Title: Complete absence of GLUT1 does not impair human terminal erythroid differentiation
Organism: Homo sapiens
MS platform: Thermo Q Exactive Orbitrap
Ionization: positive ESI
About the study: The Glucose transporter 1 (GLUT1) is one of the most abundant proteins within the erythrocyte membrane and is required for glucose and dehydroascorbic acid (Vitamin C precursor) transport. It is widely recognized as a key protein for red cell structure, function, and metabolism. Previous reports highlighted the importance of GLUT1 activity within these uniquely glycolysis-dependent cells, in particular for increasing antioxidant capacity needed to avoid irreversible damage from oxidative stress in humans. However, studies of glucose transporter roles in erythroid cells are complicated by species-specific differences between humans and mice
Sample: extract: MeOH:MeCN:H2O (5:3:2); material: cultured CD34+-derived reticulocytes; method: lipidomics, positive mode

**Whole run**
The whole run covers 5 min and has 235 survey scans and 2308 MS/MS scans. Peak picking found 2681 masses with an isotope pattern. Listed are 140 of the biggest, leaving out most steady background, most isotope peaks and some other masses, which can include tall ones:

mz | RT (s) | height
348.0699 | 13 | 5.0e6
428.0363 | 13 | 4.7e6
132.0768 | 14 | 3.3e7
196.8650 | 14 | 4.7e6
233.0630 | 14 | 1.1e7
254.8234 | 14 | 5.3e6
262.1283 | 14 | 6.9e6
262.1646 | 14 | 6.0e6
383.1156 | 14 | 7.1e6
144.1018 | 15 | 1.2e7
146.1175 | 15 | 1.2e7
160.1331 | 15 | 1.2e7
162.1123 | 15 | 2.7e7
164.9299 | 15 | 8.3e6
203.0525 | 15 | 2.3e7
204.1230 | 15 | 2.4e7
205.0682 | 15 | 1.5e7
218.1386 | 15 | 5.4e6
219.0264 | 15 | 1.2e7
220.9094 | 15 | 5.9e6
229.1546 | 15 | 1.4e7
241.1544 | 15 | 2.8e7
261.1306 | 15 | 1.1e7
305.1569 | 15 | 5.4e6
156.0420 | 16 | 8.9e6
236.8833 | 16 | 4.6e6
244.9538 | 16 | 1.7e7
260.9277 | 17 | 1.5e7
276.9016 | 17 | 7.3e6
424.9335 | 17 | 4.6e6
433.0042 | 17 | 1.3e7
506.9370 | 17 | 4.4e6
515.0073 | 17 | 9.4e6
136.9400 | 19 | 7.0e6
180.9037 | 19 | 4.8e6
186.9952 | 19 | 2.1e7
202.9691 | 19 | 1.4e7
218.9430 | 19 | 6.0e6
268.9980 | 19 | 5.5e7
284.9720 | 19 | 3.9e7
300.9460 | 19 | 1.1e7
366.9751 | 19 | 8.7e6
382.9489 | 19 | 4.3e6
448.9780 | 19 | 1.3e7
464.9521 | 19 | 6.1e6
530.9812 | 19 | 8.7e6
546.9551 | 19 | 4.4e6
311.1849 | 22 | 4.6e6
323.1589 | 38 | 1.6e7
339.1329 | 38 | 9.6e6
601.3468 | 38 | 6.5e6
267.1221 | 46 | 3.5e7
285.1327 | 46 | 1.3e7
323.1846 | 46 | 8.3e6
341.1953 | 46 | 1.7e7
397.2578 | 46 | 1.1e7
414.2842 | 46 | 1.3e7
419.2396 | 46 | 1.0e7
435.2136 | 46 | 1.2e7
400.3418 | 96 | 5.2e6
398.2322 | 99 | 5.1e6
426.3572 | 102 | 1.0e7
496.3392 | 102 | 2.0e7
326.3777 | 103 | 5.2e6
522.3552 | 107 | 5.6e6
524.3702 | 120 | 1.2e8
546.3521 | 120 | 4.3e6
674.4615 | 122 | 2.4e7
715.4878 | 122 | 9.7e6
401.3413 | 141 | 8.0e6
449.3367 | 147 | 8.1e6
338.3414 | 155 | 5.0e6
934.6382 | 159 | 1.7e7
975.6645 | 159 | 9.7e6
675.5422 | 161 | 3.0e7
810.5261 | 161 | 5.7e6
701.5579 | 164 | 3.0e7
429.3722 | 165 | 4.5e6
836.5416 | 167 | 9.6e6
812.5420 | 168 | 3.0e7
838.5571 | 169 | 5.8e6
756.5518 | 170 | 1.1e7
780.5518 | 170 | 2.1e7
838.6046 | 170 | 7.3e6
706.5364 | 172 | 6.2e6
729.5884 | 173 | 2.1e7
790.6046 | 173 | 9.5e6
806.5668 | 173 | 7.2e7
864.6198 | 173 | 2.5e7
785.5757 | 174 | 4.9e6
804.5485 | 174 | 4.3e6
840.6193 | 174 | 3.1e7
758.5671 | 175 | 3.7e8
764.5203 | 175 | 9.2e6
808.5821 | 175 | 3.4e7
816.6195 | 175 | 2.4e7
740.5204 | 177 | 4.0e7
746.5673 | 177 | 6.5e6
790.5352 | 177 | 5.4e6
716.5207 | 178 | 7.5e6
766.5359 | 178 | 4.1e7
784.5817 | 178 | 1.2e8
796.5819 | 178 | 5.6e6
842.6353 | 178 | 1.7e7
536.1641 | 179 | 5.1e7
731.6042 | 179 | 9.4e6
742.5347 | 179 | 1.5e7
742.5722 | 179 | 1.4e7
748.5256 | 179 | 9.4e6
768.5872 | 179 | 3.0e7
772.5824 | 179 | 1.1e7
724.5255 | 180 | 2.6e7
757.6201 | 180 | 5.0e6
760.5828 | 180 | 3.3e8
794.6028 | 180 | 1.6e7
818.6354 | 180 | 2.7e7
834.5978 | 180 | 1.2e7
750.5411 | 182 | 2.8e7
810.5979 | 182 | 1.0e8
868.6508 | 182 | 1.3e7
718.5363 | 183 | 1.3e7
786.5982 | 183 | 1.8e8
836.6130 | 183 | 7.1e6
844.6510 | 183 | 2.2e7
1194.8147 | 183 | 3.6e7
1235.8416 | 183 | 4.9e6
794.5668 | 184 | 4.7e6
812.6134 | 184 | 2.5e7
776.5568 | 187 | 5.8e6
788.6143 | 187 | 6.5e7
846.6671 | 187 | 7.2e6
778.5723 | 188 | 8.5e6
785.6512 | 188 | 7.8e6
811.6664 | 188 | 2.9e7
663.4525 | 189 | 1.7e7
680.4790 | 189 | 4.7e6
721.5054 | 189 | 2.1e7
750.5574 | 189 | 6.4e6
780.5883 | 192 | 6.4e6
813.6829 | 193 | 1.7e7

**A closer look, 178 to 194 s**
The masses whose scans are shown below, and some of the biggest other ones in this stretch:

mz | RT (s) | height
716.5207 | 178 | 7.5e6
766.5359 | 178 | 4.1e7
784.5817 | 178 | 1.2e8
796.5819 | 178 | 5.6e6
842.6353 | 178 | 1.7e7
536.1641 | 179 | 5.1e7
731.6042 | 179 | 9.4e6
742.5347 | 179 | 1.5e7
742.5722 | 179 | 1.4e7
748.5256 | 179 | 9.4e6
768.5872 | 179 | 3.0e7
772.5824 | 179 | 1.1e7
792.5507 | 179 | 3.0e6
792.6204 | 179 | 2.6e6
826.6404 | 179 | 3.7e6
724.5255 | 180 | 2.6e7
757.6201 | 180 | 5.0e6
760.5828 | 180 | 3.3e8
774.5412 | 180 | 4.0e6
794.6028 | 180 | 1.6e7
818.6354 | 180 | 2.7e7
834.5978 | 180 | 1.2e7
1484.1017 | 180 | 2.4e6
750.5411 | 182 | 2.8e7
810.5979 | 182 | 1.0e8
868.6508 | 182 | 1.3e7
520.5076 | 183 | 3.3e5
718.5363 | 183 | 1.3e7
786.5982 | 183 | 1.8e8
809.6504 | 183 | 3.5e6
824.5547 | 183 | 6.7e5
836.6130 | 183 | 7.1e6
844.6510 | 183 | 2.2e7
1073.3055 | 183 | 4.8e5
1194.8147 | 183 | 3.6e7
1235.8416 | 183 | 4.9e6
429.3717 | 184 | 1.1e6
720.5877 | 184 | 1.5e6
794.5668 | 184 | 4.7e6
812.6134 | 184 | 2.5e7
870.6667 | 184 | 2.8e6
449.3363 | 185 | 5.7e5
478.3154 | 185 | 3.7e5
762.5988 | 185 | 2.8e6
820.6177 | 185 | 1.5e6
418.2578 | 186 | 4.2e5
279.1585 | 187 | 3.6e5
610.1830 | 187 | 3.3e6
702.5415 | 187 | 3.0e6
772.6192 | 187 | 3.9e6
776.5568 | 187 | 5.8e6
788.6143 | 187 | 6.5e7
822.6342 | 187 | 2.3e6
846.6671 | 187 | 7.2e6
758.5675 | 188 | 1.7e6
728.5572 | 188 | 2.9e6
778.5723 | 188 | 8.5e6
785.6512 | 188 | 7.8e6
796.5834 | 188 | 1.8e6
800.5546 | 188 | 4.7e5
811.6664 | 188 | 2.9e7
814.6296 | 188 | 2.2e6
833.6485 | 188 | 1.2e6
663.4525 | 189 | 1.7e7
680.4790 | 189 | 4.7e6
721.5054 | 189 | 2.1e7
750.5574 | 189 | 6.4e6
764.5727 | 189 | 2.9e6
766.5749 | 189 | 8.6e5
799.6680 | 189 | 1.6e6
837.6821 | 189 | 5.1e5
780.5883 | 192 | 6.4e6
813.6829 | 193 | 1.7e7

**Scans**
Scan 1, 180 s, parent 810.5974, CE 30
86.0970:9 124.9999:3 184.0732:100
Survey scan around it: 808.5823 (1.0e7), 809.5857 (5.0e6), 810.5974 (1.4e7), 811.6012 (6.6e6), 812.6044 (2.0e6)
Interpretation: C46H85NO8P+; most likely C46H84NO8P as [M+H]+. No structure assigned. (p = 0.95). Likely class: Glycerophospholipids.
Peak assignments:
- 86.0970 C5H12N+
- 184.0732 C5H15NO4P+

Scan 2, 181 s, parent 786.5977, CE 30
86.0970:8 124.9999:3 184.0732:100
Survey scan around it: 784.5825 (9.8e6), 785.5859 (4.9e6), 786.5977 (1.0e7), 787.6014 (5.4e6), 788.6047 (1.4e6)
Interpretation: The ion is C44H85NO8P+. (p = 1.00). Likely class: Glycerophospholipids.
Peak assignments:
- 86.0970 C5H12N+
- 184.0732 C5H15NO4P+

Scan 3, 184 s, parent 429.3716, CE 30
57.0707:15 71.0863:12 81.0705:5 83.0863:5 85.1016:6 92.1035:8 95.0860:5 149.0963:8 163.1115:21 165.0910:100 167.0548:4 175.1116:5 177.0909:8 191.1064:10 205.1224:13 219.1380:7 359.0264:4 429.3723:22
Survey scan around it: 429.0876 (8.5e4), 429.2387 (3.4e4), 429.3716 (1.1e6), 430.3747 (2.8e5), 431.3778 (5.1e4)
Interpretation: The ion is C29H49O2+. (p = 0.99).
Ranked candidates:
- 12% Cc1c(C)c2c(c(C)c1O)C=CC(C)(CCCC(C)CCCC(C)CCCC(C)C)O2 as [M+H]+
- 9% Tocopherylquinone, CC1=C(C)C(=O)C(CCC(C)(O)CCCC(C)CCCC(C)CCCC(C)C)=C(C)C1=O as [M+H-H2O]+
- 4% Cc1c(C)c2c(c(C)c1O)CCC(C)(CCCC(C)CCCC(C)CCCC(C)(C)O)O2 as [M+H-H2O]+
- 3% 13-hydroxy-alpha-tocopherol, Cc1c(C)c2c(c(C)c1O)CCC(C)(CCCC(C)CCCC(C)CCCC(C)CO)O2 as [M+H-H2O]+
- 72% none of these
Peak assignments:
- 57.0707 C4H9+
- 71.0863 C5H11+
- 81.0705 C6H9+
- 83.0863 C6H11+
- 85.1016 C6H13+
- 95.0860 C7H11+
- 149.0963 C10H13O+
- 163.1115 C11H15O+
- 165.0910 C10H13O2+
- 175.1116 C12H15O+
- 177.0909 C11H13O2+
- 191.1064 C12H15O2+
- 205.1224 C13H17O2+
- 219.1380 C14H19O2+
- 429.3723 C29H49O2+ (precursor)

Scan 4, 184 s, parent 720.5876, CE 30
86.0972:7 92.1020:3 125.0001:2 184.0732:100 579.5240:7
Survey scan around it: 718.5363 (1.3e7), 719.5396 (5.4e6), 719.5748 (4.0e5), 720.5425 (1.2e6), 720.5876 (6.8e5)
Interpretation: Probably PC O-32:0, C40H82NO7P, as [M+H]+. (p = 0.85) The spectrum may be mixed.
Peak assignments:
- 86.0972 C5H12N+
- 184.0732 C5H15NO4P+

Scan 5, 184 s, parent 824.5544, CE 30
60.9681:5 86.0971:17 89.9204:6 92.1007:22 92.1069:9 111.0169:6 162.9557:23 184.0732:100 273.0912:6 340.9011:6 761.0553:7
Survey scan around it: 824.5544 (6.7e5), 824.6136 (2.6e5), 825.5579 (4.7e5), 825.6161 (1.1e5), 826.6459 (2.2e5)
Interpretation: Lipid PC 36:2 (C44H84NO8P, [M+K]+); chains and positions are not fixed. This ion alone may not settle the call. (p = 0.93).
Peak assignments:
- 86.0971 C5H12N+
- 162.9557 C2H5KO4P+

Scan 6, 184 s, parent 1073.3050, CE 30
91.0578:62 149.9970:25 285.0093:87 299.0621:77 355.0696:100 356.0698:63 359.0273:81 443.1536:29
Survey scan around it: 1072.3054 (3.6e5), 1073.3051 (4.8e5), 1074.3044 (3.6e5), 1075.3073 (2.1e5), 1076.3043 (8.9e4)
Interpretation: Reads as siloxane background ion. (p = 0.95)

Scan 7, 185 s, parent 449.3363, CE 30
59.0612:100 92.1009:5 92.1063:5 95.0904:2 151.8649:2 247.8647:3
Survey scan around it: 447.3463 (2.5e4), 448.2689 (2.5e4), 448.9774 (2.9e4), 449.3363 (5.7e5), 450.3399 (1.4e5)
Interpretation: Tentative composition C26H45N2O4+. This scan alone may not settle the call. (p = 0.70).
Peak assignments:
- 59.0612 C2H7N2+

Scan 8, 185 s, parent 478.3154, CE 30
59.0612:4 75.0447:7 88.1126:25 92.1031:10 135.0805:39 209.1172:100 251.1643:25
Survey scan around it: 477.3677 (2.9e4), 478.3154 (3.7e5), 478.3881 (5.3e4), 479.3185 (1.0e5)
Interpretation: Tentative composition C27H44NO6+. (p = 0.81). Likely class: Benzene and substituted derivatives.
Peak assignments:
- 75.0447 C3H7O2+
- 135.0805 C9H11O+
- 209.1172 C12H17O3+
- 251.1643 C15H23O3+

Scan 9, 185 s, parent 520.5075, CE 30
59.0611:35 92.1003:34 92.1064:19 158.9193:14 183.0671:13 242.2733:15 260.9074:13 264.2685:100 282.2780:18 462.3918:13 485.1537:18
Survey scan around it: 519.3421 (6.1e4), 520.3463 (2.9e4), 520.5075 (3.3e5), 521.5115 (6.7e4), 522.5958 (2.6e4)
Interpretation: Lipid: Cer 18:1;O2/16:0 (C34H67NO3, [M+H-H2O]+).
Peak assignments:
- 264.2685 C18H34N+

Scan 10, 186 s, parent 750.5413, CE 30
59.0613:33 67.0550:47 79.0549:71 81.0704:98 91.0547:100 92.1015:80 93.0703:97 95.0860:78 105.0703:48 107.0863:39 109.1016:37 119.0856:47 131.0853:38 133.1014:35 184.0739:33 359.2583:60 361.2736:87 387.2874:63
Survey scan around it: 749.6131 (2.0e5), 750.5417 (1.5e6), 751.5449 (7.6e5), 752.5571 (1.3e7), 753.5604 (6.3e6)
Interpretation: Probably PE O-36:3, C41H78NO7P, as [M+Na]+. This ion alone may not settle the call. (p = 0.90).
Peak assignments:
- 67.0550 C5H7+
- 79.0549 C6H7+
- 81.0704 C6H9+
- 91.0547 C7H7+
- 93.0703 C7H9+
- 95.0860 C7H11+
- 105.0703 C8H9+
- 107.0863 C8H11+
- 109.1016 C8H13+
- 119.0856 C9H11+
- 131.0853 C10H11+
- 133.1014 C10H13+
- 359.2583 C23H35O3+
- 387.2874 C23H40NaO3+

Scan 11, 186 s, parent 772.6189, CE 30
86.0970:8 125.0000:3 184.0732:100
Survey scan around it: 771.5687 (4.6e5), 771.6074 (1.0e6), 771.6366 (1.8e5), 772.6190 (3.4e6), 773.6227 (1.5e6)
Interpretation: [M+H]+ of PC O-36:2, C44H86NO7P (rule-based lipid annotation).
Peak assignments:
- 86.0970 C5H12N+
- 184.0732 C5H15NO4P+

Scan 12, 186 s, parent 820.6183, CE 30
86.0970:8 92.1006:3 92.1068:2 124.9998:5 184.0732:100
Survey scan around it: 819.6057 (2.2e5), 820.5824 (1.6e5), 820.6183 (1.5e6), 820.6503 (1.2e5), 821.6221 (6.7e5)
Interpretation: ether phosphatidylcholine; PC O-40:6; C48H86NO7P; [M+H]+. Sum composition; the individual chains are not resolved.
Peak assignments:
- 86.0970 C5H12N+
- 124.9998 C2H6O4P+
- 184.0732 C5H15NO4P+

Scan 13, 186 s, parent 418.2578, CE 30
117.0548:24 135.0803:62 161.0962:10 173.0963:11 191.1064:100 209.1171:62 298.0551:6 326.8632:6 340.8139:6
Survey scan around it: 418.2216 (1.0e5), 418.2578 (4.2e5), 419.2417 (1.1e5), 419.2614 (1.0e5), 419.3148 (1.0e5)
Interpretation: C24H36NO5+; most likely C24H32O5 as [M+NH4]+. No structure assigned. (p = 0.99). Likely class: Benzene and substituted derivatives.
Ranked candidates for C24H32O5 [M+NH4]+:
- 27% CCCOCC(O)COc1ccc(C(C)(C)c2ccc(OCC3CO3)cc2)cc1
- 16% CC(C)OCC(O)COc1ccc(C(C)(C)c2ccc(OCC3CO3)cc2)cc1 (in silico)
- 57% none of these
Peak assignments:
- 117.0548 C5H9O3+
- 135.0803 C9H11O+
- 161.0962 C11H13O+
- 173.0963 C12H13O+
- 191.1064 C12H15O2+
- 209.1171 C12H17O3+

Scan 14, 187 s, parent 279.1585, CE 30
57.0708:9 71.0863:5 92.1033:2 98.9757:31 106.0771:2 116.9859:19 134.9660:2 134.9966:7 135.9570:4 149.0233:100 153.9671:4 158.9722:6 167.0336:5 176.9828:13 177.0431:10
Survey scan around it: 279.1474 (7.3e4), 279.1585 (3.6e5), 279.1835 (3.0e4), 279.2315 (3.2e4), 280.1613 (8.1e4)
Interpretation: [M+H]+ of C16H22O4; best candidate, uncertain: MEHP, CCCCC(CC)COC(=O)c1ccccc1C(=O)O. (p = 0.55).
Ranked candidates for C16H22O4 [M+H]+:
- 55% MEHP, CCCCC(CC)COC(=O)c1ccccc1C(=O)O
- 8% Dibutyl phthalate, CCCCOC(=O)c1ccccc1C(=O)OCCCC
- 6% Octyl hydrogen phthalate, CCCCCCCCOC(=O)c1ccccc1C(=O)O
- 4% Diisobutyl phthalate, CC(C)COC(=O)c1ccccc1C(=O)OCC(C)C
- 27% none of these
Peak assignments:
- 57.0708 C4H9+
- 71.0863 C5H11+
- 149.0233 C8H5O3+
- 167.0336 C8H7O4+

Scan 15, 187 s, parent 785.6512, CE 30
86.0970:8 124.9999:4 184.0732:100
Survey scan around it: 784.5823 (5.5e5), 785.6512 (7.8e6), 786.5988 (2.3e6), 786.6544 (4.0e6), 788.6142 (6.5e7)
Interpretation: Lipid: SM 40:2;O2 (C45H89N2O6P, [M+H]+).
Peak assignments:
- 86.0970 C5H12N+
- 184.0732 C5H15NO4P+

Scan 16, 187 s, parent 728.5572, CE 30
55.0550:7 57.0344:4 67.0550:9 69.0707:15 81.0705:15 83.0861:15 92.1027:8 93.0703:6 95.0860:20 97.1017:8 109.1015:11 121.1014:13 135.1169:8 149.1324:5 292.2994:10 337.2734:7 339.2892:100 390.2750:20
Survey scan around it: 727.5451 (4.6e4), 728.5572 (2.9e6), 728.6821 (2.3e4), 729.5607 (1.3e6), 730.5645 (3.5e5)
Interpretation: The ion is C41H79NO7P+. (p = 1.00).
Peak assignments:
- 55.0550 C4H7+
- 57.0344 C3H5O+
- 67.0550 C5H7+
- 69.0707 C5H9+
- 81.0705 C6H9+
- 83.0861 C6H11+
- 93.0703 C7H9+
- 95.0860 C7H11+
- 97.1017 C7H13+
- 109.1015 C8H13+
- 121.1014 C9H13+
- 135.1169 C10H15+
- 149.1324 C11H17+
- 337.2734 C21H37O3+
- 339.2892 C21H39O3+

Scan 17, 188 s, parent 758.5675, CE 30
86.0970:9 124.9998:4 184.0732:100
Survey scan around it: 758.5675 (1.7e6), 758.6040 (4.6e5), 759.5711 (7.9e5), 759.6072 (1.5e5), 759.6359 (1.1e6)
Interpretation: Fragments are those of a phosphatidylcholine. Mass fits PC 34:2, C42H80NO8P, as [M+H]+.
Peak assignments:
- 86.0970 C5H12N+
- 184.0732 C5H15NO4P+

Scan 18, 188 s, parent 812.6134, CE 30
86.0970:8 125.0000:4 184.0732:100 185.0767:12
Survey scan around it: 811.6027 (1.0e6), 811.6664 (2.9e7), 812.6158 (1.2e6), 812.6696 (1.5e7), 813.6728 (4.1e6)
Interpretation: Lipid PC 38:3 (C46H86NO8P, [M+H]+); chains and positions are not fixed. (p = 0.96).
Peak assignments:
- 86.0970 C5H12N+
- 184.0732 C5H15NO4P+

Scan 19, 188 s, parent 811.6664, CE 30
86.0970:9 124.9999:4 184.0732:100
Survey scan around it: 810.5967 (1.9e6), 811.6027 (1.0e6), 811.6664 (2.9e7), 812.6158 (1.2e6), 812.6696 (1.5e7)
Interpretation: Lipid: SM 42:3;O2 (C47H91N2O6P, [M+H]+).
Peak assignments:
- 86.0970 C5H12N+
- 184.0732 C5H15NO4P+

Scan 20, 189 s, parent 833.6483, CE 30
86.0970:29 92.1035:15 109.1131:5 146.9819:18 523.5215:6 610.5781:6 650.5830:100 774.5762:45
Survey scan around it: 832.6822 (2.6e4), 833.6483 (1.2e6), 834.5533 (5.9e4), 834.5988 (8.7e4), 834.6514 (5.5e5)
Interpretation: Elutes with scan 19, and together they fit one molecule, C47H91N2O6P, as [M+H]+ there and [M+Na]+ here. That would make the ion C47H91N2NaO6P+.
Peak assignments:
- 86.0970 C5H12N+
- 146.9819 C2H5NaO4P+

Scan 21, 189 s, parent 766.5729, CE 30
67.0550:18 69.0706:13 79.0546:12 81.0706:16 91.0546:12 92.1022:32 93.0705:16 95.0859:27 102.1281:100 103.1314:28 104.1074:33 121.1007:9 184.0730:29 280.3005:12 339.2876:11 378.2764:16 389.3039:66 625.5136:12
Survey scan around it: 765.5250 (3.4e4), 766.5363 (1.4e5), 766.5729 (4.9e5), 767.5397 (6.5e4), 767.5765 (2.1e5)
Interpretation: Tentative composition C44H81NO7P+. (p = 0.65). Likely class: Glycerophospholipids.
Peak assignments:
- 67.0550 C5H7+
- 69.0706 C5H9+
- 79.0546 C6H7+
- 81.0706 C6H9+
- 91.0546 C7H7+
- 93.0705 C7H9+
- 95.0859 C7H11+
- 102.1281 C6H16N+
- 104.1074 C5H14NO+
- 121.1007 C9H13+
- 184.0730 C5H15NO4P+
- 280.3005 C19H38N+
- 378.2764 C19H41NO4P+

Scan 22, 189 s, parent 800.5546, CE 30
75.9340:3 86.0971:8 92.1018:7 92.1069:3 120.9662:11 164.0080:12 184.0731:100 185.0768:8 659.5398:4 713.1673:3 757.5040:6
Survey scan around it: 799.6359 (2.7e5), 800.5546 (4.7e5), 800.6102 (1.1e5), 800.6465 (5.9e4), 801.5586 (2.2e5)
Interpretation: The ion is C45H80NNaO7P+. (p = 0.98). Likely class: Glycerophospholipids. This ion alone may not settle the call.
Peak assignments:
- 86.0971 C5H12N+
- 164.0080 C2H8NNaO4P+

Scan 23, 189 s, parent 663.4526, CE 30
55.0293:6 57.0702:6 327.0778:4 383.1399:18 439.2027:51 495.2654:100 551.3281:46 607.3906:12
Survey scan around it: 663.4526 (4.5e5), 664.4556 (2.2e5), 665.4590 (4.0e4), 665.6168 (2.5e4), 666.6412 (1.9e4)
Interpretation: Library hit: Tris(2,4-di-tert-butylphenyl)phosphate; C42H63O4P; [M+H]+; CC(C)(C)c1ccc(OP(=O)(Oc2ccc(C(C)(C)C)cc2C(C)(C)C)Oc2ccc(C(C)(C)C)cc2C(C)(C)C)c(C(C)(C)C)c1. Regioisomers cannot be ruled out by MS2.
Peak assignments:
- 495.2654 C30H40O4P+
- 551.3281 C34H48O4P+
- 607.3906 C38H56O4P+ (C4H8 lost)

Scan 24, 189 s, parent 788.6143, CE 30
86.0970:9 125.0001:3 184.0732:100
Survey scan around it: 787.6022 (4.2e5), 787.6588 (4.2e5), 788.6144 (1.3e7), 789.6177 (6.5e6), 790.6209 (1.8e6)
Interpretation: Level 3: PC 36:1 | C44H86NO8P | [M+H]+.
Peak assignments:
- 86.0970 C5H12N+
- 184.0732 C5H15NO4P+

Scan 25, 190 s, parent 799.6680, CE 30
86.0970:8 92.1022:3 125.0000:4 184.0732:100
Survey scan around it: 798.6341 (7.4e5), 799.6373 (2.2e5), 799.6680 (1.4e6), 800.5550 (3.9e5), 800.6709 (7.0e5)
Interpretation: [M+H]+ of SM 41:2;O2, C46H91N2O6P (rule-based lipid annotation). Sum composition; the individual chains are not resolved.
Peak assignments:
- 86.0970 C5H12N+
- 184.0732 C5H15NO4P+

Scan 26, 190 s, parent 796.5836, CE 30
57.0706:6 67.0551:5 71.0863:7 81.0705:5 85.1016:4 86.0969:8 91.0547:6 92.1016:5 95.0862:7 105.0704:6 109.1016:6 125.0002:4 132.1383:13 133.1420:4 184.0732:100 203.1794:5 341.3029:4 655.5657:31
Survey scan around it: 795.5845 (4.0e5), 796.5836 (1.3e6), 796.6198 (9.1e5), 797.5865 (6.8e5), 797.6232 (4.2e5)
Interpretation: The ion is C45H83NO8P+. (p = 0.94).
Peak assignments:
- 57.0706 C4H9+
- 67.0551 C5H7+
- 71.0863 C5H11+
- 81.0705 C6H9+
- 85.1016 C6H13+
- 86.0969 C5H12N+
- 91.0547 C7H7+
- 95.0862 C7H11+
- 105.0704 C8H9+
- 109.1016 C8H13+
- 132.1383 C7H18NO+
- 184.0732 C5H15NO4P+
- 203.1794 C15H23+
- 655.5657 C43H75O4+

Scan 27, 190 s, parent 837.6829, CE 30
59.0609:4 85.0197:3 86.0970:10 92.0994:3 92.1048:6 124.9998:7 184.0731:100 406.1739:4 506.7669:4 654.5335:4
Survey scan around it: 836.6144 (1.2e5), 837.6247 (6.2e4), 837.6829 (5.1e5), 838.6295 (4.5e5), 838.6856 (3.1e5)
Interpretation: Tentative composition C47H95N2NaO6P+. (p = 0.65).
Peak assignments:
- 86.0970 C5H12N+

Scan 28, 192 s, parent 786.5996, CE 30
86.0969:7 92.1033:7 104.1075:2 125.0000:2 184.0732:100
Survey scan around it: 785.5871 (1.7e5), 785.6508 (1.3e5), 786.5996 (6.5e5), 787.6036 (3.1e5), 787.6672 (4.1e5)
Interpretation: Appears at about the same time as scan 5, and together they fit one molecule, C44H84NO8P, as [M+K]+ there and [M+H]+ here. Fragments are those of a phosphatidylcholine. Mass fits PC 36:2, C44H84NO8P, as [M+H]+.
Peak assignments:
- 86.0969 C5H12N+
- 184.0732 C5H15NO4P+

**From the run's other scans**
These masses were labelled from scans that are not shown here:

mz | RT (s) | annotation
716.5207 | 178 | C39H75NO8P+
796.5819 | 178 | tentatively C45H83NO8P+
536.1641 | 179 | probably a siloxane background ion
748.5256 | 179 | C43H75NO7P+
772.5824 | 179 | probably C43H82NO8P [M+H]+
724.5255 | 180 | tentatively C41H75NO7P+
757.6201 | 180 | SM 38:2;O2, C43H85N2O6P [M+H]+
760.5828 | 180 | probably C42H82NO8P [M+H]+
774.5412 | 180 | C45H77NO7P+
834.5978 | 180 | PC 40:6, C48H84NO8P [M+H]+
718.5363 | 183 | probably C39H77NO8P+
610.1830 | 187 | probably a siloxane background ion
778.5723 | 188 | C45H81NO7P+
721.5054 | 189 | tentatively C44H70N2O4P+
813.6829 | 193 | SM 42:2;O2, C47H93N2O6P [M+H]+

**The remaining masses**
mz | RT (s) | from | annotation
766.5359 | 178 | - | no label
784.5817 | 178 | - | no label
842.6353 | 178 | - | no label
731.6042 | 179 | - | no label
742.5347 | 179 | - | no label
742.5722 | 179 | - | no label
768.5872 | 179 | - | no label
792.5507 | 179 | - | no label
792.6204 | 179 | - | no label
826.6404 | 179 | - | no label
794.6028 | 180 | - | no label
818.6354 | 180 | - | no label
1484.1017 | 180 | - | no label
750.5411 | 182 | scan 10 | likely PE O-36:3, C41H78NO7P [M+Na]+
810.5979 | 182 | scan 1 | probably C46H84NO8P [M+H]+
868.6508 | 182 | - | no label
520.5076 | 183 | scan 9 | Cer 18:1;O2/16:0, C34H67NO3 [M+H-H2O]+
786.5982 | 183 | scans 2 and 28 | PC 36:2, C44H84NO8P [M+H]+
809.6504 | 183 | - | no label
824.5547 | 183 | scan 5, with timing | probably [M+K]+ of the molecule that gives 786.5982 (PC 36:2)
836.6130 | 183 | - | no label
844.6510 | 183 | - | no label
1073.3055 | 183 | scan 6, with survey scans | probably an isotope peak of 1072.3053
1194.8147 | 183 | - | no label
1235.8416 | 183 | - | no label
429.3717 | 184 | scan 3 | C29H49O2+
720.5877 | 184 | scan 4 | likely PC O-32:0, C40H82NO7P [M+H]+ (the spectrum may be mixed)
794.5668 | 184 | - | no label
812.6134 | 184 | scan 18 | PC 38:3, C46H86NO8P [M+H]+
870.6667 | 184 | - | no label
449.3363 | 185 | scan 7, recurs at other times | tentatively C26H45N2O4+ (perhaps background, or a peak's tail)
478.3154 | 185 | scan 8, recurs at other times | tentatively C27H44NO6+ (perhaps background, or a peak's tail)
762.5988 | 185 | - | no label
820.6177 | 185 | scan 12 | PC O-40:6, C48H86NO7P [M+H]+
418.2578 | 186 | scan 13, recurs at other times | probably C24H32O5 [M+NH4]+ (perhaps background, or a peak's tail)
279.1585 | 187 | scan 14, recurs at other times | tentatively MEHP, C16H22O4 [M+H]+, usually a lab contaminant (perhaps background, or a peak's tail)
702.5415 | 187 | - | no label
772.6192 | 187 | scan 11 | PC O-36:2, C44H86NO7P [M+H]+
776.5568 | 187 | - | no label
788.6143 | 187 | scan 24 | PC 36:1, C44H86NO8P [M+H]+
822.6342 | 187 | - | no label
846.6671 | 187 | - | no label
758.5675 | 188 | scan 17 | PC 34:2, C42H80NO8P [M+H]+
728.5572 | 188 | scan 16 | C41H79NO7P+
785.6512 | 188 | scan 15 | SM 40:2;O2, C45H89N2O6P [M+H]+
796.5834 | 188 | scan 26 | C45H83NO8P+
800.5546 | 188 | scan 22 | probably C45H80NNaO7P+
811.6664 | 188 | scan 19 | SM 42:3;O2, C47H91N2O6P [M+H]+
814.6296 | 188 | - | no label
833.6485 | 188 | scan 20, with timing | probably [M+Na]+ of the molecule that gives 811.6664 (SM 42:3;O2)
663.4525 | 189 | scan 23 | putatively Tris(2,4-di-tert-butylphenyl)phosphate, C42H63O4P [M+H]+, usually a lab contaminant
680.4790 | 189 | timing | probably [M+NH4]+ of the molecule that gives 663.4525 (putatively Tris(2,4-di-tert-butylphenyl)phosphate), usually a lab contaminant
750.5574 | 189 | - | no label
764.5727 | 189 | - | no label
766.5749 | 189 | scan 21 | tentatively C44H81NO7P+
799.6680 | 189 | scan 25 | SM 41:2;O2, C46H91N2O6P [M+H]+
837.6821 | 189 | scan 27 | tentatively C47H95N2NaO6P+
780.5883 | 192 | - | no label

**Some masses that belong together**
- At 183 s, 2 masses probably come from one molecule, PC 36:2 (C44H84NO8P): 786.5982 [M+H]+ and 824.5547 [M+K]+.
- At 188 s, 2 masses probably come from one molecule, SM 42:3;O2 (C47H91N2O6P): 811.6664 [M+H]+ and 833.6485 [M+Na]+.
- At 189 s, 2 masses probably come from one molecule, putatively Tris(2,4-di-tert-butylphenyl)phosphate (C42H63O4P), usually a lab contaminant: 663.4525 [M+H]+ and 680.4790 [M+NH4]+.